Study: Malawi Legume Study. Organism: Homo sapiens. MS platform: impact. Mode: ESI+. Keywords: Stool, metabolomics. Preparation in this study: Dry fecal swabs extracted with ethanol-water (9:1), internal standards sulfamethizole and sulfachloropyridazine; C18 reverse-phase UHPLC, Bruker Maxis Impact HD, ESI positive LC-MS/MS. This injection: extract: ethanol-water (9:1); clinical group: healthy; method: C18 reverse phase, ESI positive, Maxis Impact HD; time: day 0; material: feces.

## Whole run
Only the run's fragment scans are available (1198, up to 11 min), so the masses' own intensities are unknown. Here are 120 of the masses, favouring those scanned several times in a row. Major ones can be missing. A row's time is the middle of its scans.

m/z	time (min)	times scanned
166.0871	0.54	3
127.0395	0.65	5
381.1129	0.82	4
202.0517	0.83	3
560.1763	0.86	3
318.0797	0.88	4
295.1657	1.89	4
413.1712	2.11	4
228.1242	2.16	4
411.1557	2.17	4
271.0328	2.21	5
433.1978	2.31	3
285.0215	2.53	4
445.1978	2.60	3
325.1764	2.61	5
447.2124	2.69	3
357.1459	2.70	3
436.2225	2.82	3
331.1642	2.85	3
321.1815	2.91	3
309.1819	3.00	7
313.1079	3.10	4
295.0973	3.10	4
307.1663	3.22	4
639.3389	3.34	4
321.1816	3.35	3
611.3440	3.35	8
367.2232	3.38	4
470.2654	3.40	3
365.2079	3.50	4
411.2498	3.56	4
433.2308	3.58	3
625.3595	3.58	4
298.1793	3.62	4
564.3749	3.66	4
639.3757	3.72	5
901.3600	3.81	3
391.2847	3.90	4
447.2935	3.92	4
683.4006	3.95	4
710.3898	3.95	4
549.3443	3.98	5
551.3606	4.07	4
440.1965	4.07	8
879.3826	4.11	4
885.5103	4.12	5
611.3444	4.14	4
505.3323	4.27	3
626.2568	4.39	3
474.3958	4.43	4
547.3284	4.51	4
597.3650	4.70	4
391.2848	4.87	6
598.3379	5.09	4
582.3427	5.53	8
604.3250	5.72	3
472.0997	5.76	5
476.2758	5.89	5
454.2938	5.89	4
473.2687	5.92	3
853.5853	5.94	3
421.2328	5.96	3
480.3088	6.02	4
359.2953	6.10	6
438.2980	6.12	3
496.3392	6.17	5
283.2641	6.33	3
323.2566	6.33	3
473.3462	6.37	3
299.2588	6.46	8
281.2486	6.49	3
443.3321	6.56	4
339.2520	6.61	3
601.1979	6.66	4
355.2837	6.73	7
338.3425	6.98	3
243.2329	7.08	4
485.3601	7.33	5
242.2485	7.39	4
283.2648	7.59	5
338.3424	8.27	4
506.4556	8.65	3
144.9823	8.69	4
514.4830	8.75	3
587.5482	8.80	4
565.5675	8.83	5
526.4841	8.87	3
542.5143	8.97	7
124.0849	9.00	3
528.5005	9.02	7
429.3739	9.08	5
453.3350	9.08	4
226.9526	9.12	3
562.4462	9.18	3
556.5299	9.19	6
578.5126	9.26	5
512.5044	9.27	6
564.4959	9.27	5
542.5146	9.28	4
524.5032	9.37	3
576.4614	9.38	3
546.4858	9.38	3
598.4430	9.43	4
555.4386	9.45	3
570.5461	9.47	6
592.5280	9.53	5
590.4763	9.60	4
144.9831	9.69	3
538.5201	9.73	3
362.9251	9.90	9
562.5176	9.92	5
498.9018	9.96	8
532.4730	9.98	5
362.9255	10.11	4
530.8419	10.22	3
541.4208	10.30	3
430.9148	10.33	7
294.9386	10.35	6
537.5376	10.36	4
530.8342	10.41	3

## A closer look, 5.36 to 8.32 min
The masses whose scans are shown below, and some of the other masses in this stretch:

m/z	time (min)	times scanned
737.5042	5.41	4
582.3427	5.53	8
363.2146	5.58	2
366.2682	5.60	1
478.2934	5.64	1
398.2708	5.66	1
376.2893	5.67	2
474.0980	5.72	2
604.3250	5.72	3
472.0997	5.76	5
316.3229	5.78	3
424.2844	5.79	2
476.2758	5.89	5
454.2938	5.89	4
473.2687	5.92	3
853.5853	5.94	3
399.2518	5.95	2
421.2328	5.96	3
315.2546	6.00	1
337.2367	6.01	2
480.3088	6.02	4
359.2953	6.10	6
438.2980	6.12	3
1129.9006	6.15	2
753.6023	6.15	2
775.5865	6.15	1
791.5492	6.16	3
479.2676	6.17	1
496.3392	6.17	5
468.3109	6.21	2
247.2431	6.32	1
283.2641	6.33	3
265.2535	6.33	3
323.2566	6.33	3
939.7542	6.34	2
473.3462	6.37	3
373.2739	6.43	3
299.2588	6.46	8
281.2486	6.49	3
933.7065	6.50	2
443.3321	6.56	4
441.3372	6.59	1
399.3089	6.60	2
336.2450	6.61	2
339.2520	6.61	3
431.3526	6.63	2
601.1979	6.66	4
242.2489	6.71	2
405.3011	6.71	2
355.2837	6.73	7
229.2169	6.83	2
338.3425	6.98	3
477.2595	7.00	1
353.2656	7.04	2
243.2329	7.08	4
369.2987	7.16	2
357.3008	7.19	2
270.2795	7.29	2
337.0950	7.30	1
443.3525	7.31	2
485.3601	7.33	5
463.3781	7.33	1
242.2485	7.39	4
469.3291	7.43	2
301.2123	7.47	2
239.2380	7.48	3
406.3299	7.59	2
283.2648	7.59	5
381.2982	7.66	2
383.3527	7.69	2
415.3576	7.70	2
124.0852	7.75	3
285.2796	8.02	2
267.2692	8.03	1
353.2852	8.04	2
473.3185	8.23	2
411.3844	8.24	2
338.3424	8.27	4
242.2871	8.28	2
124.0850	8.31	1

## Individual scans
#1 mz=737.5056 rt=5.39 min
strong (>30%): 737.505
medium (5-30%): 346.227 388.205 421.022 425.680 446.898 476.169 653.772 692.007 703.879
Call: The ion is C36H74NaO13+. This ion alone may not settle the call.

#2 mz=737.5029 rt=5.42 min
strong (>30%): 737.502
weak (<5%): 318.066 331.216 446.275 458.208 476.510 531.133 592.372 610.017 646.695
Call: The ion is C36H74NaO13+. This ion alone may not settle the call.

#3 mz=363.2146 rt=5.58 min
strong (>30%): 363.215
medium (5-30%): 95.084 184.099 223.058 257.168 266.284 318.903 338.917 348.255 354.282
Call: The ion is C19H32NaO5+. This ion alone may not settle the call.

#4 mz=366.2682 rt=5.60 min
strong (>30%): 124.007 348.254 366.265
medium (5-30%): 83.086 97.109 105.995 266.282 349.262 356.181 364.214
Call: Tentative composition C18H40NO4S+. Class: Organic sulfonic acids and derivatives.
Possible structures for C18H39NO4S [M+H]+ (probability):
  2-amino-3-hydroxy-octadecane-1-sulfonate, CCCCCCCCCCCCCCCC(O)C(N)CS(=O)(=O)O (0.19)
  2-(hexadecylamino)-2-hydroxyethanesulfonic acid, CCCCCCCCCCCCCCCCNC(O)CS(=O)(=O)O (0.05)
  not listed (0.76)
Peak assignments:
  m/z 83.086 C6H11+
  m/z 105.995 C2H4NO2S+
  m/z 124.007 C2H6NO3S+
  m/z 266.282 C18H36N+
  m/z 348.254 C18H38NO3S+ loss of H2O
  m/z 366.265 C18H40NO4S+ (precursor)

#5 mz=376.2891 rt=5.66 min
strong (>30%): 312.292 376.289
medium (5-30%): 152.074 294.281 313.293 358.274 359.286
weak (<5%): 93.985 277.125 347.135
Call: Ranked ion formulas (unconfirmed): C20H42NO3S+ 0.40. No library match.

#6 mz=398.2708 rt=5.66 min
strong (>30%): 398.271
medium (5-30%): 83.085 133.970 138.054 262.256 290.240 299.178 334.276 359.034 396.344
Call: By mass alone: 83.085 C6H11+. Formula: undetermined. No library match.

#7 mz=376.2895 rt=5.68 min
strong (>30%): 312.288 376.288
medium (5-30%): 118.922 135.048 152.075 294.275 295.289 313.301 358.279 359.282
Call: Mass differences fit H2O to 358.279. Ranked ion formulas (unconfirmed): C20H42NO3S+ 0.29. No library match.

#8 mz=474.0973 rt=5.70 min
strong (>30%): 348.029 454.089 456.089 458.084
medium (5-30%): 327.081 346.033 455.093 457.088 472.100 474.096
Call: Mass differences fit H2O to 456.089, HF to 454.089. Formula: undetermined. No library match.

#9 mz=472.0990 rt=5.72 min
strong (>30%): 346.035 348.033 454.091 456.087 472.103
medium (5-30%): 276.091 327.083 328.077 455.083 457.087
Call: Mass differences fit H2O to 454.091. Ranked ion formulas (unconfirmed): C27H17ClF2N3O+ 0.39. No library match.

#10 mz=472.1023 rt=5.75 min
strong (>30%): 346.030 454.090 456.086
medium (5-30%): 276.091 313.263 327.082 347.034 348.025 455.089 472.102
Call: Mass differences fit H2O to 454.090. Ranked ion formulas (unconfirmed): C18H22N3O10S+ 0.26. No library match.

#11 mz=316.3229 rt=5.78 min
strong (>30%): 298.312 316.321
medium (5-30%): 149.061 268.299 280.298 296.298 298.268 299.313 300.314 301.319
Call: Tentative composition C19H42NO2+.
Peak assignments:
  m/z 268.299 C18H38N+ loss of CH4O2
  m/z 280.298 C19H38N+ loss of 2 H2O
  m/z 298.312 C19H40NO+ loss of H2O
  m/z 316.321 C19H42NO2+ (precursor)

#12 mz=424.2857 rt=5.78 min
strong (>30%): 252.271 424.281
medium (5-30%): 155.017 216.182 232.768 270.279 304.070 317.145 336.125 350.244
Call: Tentative composition C20H43NO6P+. This scan alone may not settle the call.

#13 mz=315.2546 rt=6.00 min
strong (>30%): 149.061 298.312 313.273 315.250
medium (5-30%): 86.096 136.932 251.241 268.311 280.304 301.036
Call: By mass alone: 86.096 C5H12N+. Often a marker: 86.096 (leucine or isoleucine immonium); isomers are possible. Formula: undetermined. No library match.

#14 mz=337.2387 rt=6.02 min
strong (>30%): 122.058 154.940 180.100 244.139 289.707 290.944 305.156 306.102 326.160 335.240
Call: Tentative composition C20H33O4+. This scan alone may not settle the call.

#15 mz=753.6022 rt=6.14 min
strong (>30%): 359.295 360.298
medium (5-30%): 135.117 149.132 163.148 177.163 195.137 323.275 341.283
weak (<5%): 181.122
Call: The ion is C48H81O6+.
Peak assignments:
  m/z 135.117 C10H15+
  m/z 149.132 C11H17+
  m/z 163.148 C12H19+
  m/z 177.163 C13H21+
  m/z 181.122 C11H17O2+
  m/z 195.137 C12H19O2+
  m/z 323.275 C24H35+
  m/z 341.283 C24H37O+
  m/z 359.295 C24H39O2+

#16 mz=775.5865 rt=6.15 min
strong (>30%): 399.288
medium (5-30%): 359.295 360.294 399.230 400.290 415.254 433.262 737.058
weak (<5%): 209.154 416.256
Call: The ion is C48H80NaO6+.

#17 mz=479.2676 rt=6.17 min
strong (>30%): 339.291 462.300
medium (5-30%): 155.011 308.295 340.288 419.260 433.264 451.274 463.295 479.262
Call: Mass differences fit CO to 451.274, CH2O2 to 433.264. Formula: undetermined. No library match.

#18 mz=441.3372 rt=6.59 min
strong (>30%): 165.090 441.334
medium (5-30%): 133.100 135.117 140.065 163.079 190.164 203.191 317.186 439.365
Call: Tentative composition C29H45O3+. Much of the strong signal is not assigned to this ion.

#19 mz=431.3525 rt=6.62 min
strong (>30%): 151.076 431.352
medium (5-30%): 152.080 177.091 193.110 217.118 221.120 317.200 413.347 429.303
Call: The ion is C28H47O3+.
Peak assignments:
  m/z 151.076 C9H11O2+
  m/z 177.091 C11H13O2+
  m/z 431.352 C28H47O3+ (precursor)

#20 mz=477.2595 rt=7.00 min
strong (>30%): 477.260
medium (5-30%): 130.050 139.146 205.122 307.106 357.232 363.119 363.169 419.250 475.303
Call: By mass alone: 130.050 C5H8NO3+. Formula: undetermined. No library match.

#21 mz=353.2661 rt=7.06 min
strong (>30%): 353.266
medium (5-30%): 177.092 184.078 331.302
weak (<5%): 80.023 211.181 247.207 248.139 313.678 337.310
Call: Tentative composition C21H37O4+. This scan alone may not settle the call.

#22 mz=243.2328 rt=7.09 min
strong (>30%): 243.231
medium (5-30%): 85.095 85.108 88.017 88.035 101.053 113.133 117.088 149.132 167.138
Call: The ion is C15H31O2+. This scan alone may not settle the call.

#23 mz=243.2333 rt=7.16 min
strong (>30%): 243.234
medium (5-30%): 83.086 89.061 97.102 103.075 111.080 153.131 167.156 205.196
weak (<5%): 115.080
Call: C15H31O2+; most likely C15H30O2 as [M+H]+. No structure assigned.
Possible structures for C15H30O2 [M+H]+ (probability):
  Methyl tetradecanoate, CCCCCCCCCCCCCC(=O)OC (0.25)
  Pentadecanoic acid, CCCCCCCCCCCCCCC(=O)O (0.12)
  6,12-dimethyltridecanoic acid, CC(C)CCCCCC(C)CCCCC(=O)O (0.06)
  not listed (0.57)
Peak assignments:
  m/z 83.086 C6H11+
  m/z 97.102 C7H13+
  m/z 103.075 C5H11O2+
  m/z 111.080 C7H11O+
  m/z 243.234 C15H31O2+ (precursor)

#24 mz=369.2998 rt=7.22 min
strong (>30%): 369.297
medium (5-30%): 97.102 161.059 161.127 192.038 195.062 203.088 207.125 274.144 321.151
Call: Tentative composition C22H41O4+. This scan alone may not settle the call.

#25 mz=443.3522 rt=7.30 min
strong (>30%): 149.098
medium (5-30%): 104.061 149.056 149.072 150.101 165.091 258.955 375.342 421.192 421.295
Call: The ion is C29H47O3+. Much of the strong signal is not assigned to this ion.

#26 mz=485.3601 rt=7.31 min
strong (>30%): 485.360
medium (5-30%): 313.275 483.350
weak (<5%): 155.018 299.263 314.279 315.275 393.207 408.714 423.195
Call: Tentative composition C31H49O4+. This scan alone may not settle the call.

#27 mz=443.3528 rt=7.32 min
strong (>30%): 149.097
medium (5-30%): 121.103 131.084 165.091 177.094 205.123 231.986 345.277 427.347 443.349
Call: The ion is C29H47O3+.
Possible structures for C29H46O3 [M+H]+ (probability):
  CC(C)=CCCC(C)=CCCC(C)=CCCC(C)(O)CCc1c(C)c(O)c(C)c(C)c1O (0.14)
  CC(C)=CCCC(C)=CCCC(C)=CCCC(C)(O)CCc1c(C)c(C)c(O)c(O)c1C (0.04)
  not listed (0.82)
Peak assignments:
  m/z 131.084 C10H11+
  m/z 149.097 C10H13O+
  m/z 165.091 C10H13O2+
  m/z 205.123 C13H17O2+
  m/z 345.277 C23H37O2+ loss of C6H10O

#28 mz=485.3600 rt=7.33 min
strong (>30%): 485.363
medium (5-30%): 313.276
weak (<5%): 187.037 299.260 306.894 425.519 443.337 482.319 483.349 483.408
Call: Tentative composition C31H49O4+. This scan alone may not settle the call.

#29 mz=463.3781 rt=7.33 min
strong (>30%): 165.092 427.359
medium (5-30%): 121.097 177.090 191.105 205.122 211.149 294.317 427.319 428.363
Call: The ion is C29H51O4+.
Possible structures for C29H50O4 [M+H]+ (probability):
  Alpha-Tocospiro A, CC(=O)C1(O)C(C)=C(C)C(=O)C12CCC(C)(CCCC(C)CCCC(C)CCCC(C)C)O2 (0.10)
  CC1=C(C)C(=O)C(CCC(C)(O)CCCC(C)CCCC(C)CCCC(C)(C)O)=C(C)C1=O (0.04)
  not listed (0.86)
Peak assignments:
  m/z 165.092 C10H13O2+
  m/z 177.090 C11H13O2+
  m/z 205.122 C13H17O2+
  m/z 211.149 C16H19+
  m/z 427.359 C29H47O2+ loss of 2 H2O

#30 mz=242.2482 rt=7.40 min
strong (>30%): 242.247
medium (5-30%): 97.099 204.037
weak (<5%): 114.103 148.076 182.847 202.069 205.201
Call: The ion is C15H32NO+. This scan alone may not settle the call.

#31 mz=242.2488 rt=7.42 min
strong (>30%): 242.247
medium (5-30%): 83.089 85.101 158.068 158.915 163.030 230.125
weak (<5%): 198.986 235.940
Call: Tentative composition C15H32NO+. This scan alone may not settle the call.

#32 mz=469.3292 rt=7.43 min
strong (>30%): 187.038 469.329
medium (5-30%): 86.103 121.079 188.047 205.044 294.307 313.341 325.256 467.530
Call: Tentative composition C30H45O4+. This scan alone may not settle the call.

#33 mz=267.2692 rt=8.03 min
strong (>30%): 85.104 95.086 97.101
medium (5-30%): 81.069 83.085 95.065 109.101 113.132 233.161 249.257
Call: The ion is C18H35O+.
Possible structures for C18H36O2 [M+H-H2O]+ (probability):
  stearic acid, CCCCCCCCCCCCCCCCCC(=O)O (0.10)
  not listed (0.90)
Peak assignments:
  m/z 81.069 C6H9+
  m/z 83.085 C6H11+
  m/z 95.086 C7H11+
  m/z 97.101 C7H13+
  m/z 109.101 C8H13+
  m/z 113.132 C8H17+
  m/z 249.257 C18H33+ loss of H2O

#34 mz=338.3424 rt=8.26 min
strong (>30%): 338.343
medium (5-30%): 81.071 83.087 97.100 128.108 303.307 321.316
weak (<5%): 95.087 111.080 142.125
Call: C22H44NO+; most likely C22H43NO as [M+H]+. No structure assigned.
Peak assignments:
  m/z 81.071 C6H9+
  m/z 83.087 C6H11+
  m/z 95.087 C7H11+
  m/z 97.100 C7H13+
  m/z 111.080 C7H11O+
  m/z 128.108 C7H14NO+
  m/z 321.316 C22H41O+ loss of NH3
  m/z 338.343 C22H44NO+ (precursor)

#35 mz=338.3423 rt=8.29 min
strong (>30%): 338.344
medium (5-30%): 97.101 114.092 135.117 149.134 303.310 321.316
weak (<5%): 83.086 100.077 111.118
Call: C22H44NO+; most likely C22H43NO as [M+H]+. No structure assigned.
Peak assignments:
  m/z 83.086 C6H11+
  m/z 97.101 C7H13+
  m/z 111.118 C8H15+
  m/z 114.092 C6H12NO+
  m/z 135.117 C10H15+
  m/z 321.316 C22H41O+ loss of NH3
  m/z 338.344 C22H44NO+ (precursor)

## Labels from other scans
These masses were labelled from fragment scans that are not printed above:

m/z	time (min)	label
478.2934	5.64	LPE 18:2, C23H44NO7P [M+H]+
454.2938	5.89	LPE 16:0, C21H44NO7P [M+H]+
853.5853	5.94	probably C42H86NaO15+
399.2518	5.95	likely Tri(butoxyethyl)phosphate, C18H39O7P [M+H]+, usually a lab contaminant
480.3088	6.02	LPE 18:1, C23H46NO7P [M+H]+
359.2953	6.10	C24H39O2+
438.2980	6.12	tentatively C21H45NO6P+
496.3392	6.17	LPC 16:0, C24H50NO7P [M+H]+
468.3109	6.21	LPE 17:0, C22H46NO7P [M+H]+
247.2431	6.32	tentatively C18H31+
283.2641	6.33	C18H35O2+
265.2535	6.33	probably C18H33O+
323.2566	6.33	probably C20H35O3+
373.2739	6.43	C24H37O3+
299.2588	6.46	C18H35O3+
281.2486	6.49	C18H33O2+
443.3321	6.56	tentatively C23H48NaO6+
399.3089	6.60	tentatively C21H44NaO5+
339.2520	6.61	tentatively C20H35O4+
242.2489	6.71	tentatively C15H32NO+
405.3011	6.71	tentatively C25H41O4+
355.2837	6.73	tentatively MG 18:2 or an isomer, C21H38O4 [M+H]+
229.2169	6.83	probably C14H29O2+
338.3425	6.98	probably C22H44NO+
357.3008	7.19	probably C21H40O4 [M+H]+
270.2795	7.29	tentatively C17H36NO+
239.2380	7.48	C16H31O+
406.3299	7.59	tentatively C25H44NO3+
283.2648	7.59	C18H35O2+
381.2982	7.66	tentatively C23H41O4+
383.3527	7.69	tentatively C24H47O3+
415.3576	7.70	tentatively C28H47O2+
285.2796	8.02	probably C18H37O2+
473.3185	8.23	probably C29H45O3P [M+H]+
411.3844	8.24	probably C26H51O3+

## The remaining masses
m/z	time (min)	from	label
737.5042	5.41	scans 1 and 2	probably C36H74NaO13+
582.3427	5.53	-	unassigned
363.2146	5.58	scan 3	probably C19H32NaO5+
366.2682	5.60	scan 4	tentatively C18H40NO4S+
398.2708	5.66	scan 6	unassigned
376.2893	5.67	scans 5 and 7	unassigned
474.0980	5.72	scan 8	unassigned
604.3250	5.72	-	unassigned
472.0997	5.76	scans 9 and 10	unassigned
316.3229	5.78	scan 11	tentatively C19H42NO2+
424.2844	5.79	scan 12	tentatively C20H43NO6P+
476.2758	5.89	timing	probably [M+Na]+ of the molecule that gives 454.2938 (LPE 16:0)
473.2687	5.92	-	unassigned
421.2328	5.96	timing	probably [M+Na]+ of the molecule that gives 399.2518 (likely Tri(butoxyethyl)phosphate), usually a lab contaminant
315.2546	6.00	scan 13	unassigned
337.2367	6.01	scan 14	tentatively C20H33O4+
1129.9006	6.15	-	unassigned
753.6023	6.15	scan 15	C48H81O6+
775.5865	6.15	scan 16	C48H80NaO6+
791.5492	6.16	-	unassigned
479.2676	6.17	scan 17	unassigned
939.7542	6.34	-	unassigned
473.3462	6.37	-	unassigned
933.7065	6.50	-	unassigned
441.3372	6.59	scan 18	tentatively C29H45O3+ (the spectrum may be mixed)
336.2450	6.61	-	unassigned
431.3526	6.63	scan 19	C28H47O3+
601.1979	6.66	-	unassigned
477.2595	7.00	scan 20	unassigned
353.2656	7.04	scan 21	tentatively C21H37O4+
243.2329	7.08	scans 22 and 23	probably C15H30O2 [M+H]+
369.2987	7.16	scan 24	tentatively C22H41O4+
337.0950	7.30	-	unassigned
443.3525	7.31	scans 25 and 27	probably C29H47O3+ (the spectrum may be mixed)
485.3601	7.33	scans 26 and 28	tentatively C31H49O4+
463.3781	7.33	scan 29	C29H51O4+
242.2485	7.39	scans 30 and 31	probably C15H32NO+
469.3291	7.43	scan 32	tentatively C30H45O4+
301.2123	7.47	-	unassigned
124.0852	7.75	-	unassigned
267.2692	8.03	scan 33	C18H35O+
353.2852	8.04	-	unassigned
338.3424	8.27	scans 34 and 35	probably C22H43NO [M+H]+
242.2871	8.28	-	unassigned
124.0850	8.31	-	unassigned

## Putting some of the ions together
- At 5.89 min, 2 masses probably come from one molecule, LPE 16:0 (C21H44NO7P): 454.2938 [M+H]+ and 476.2758 [M+Na]+.
- At 5.95 min, 2 masses probably come from one molecule, likely Tri(butoxyethyl)phosphate (C18H39O7P), usually a lab contaminant: 399.2518 [M+H]+ and 421.2328 [M+Na]+.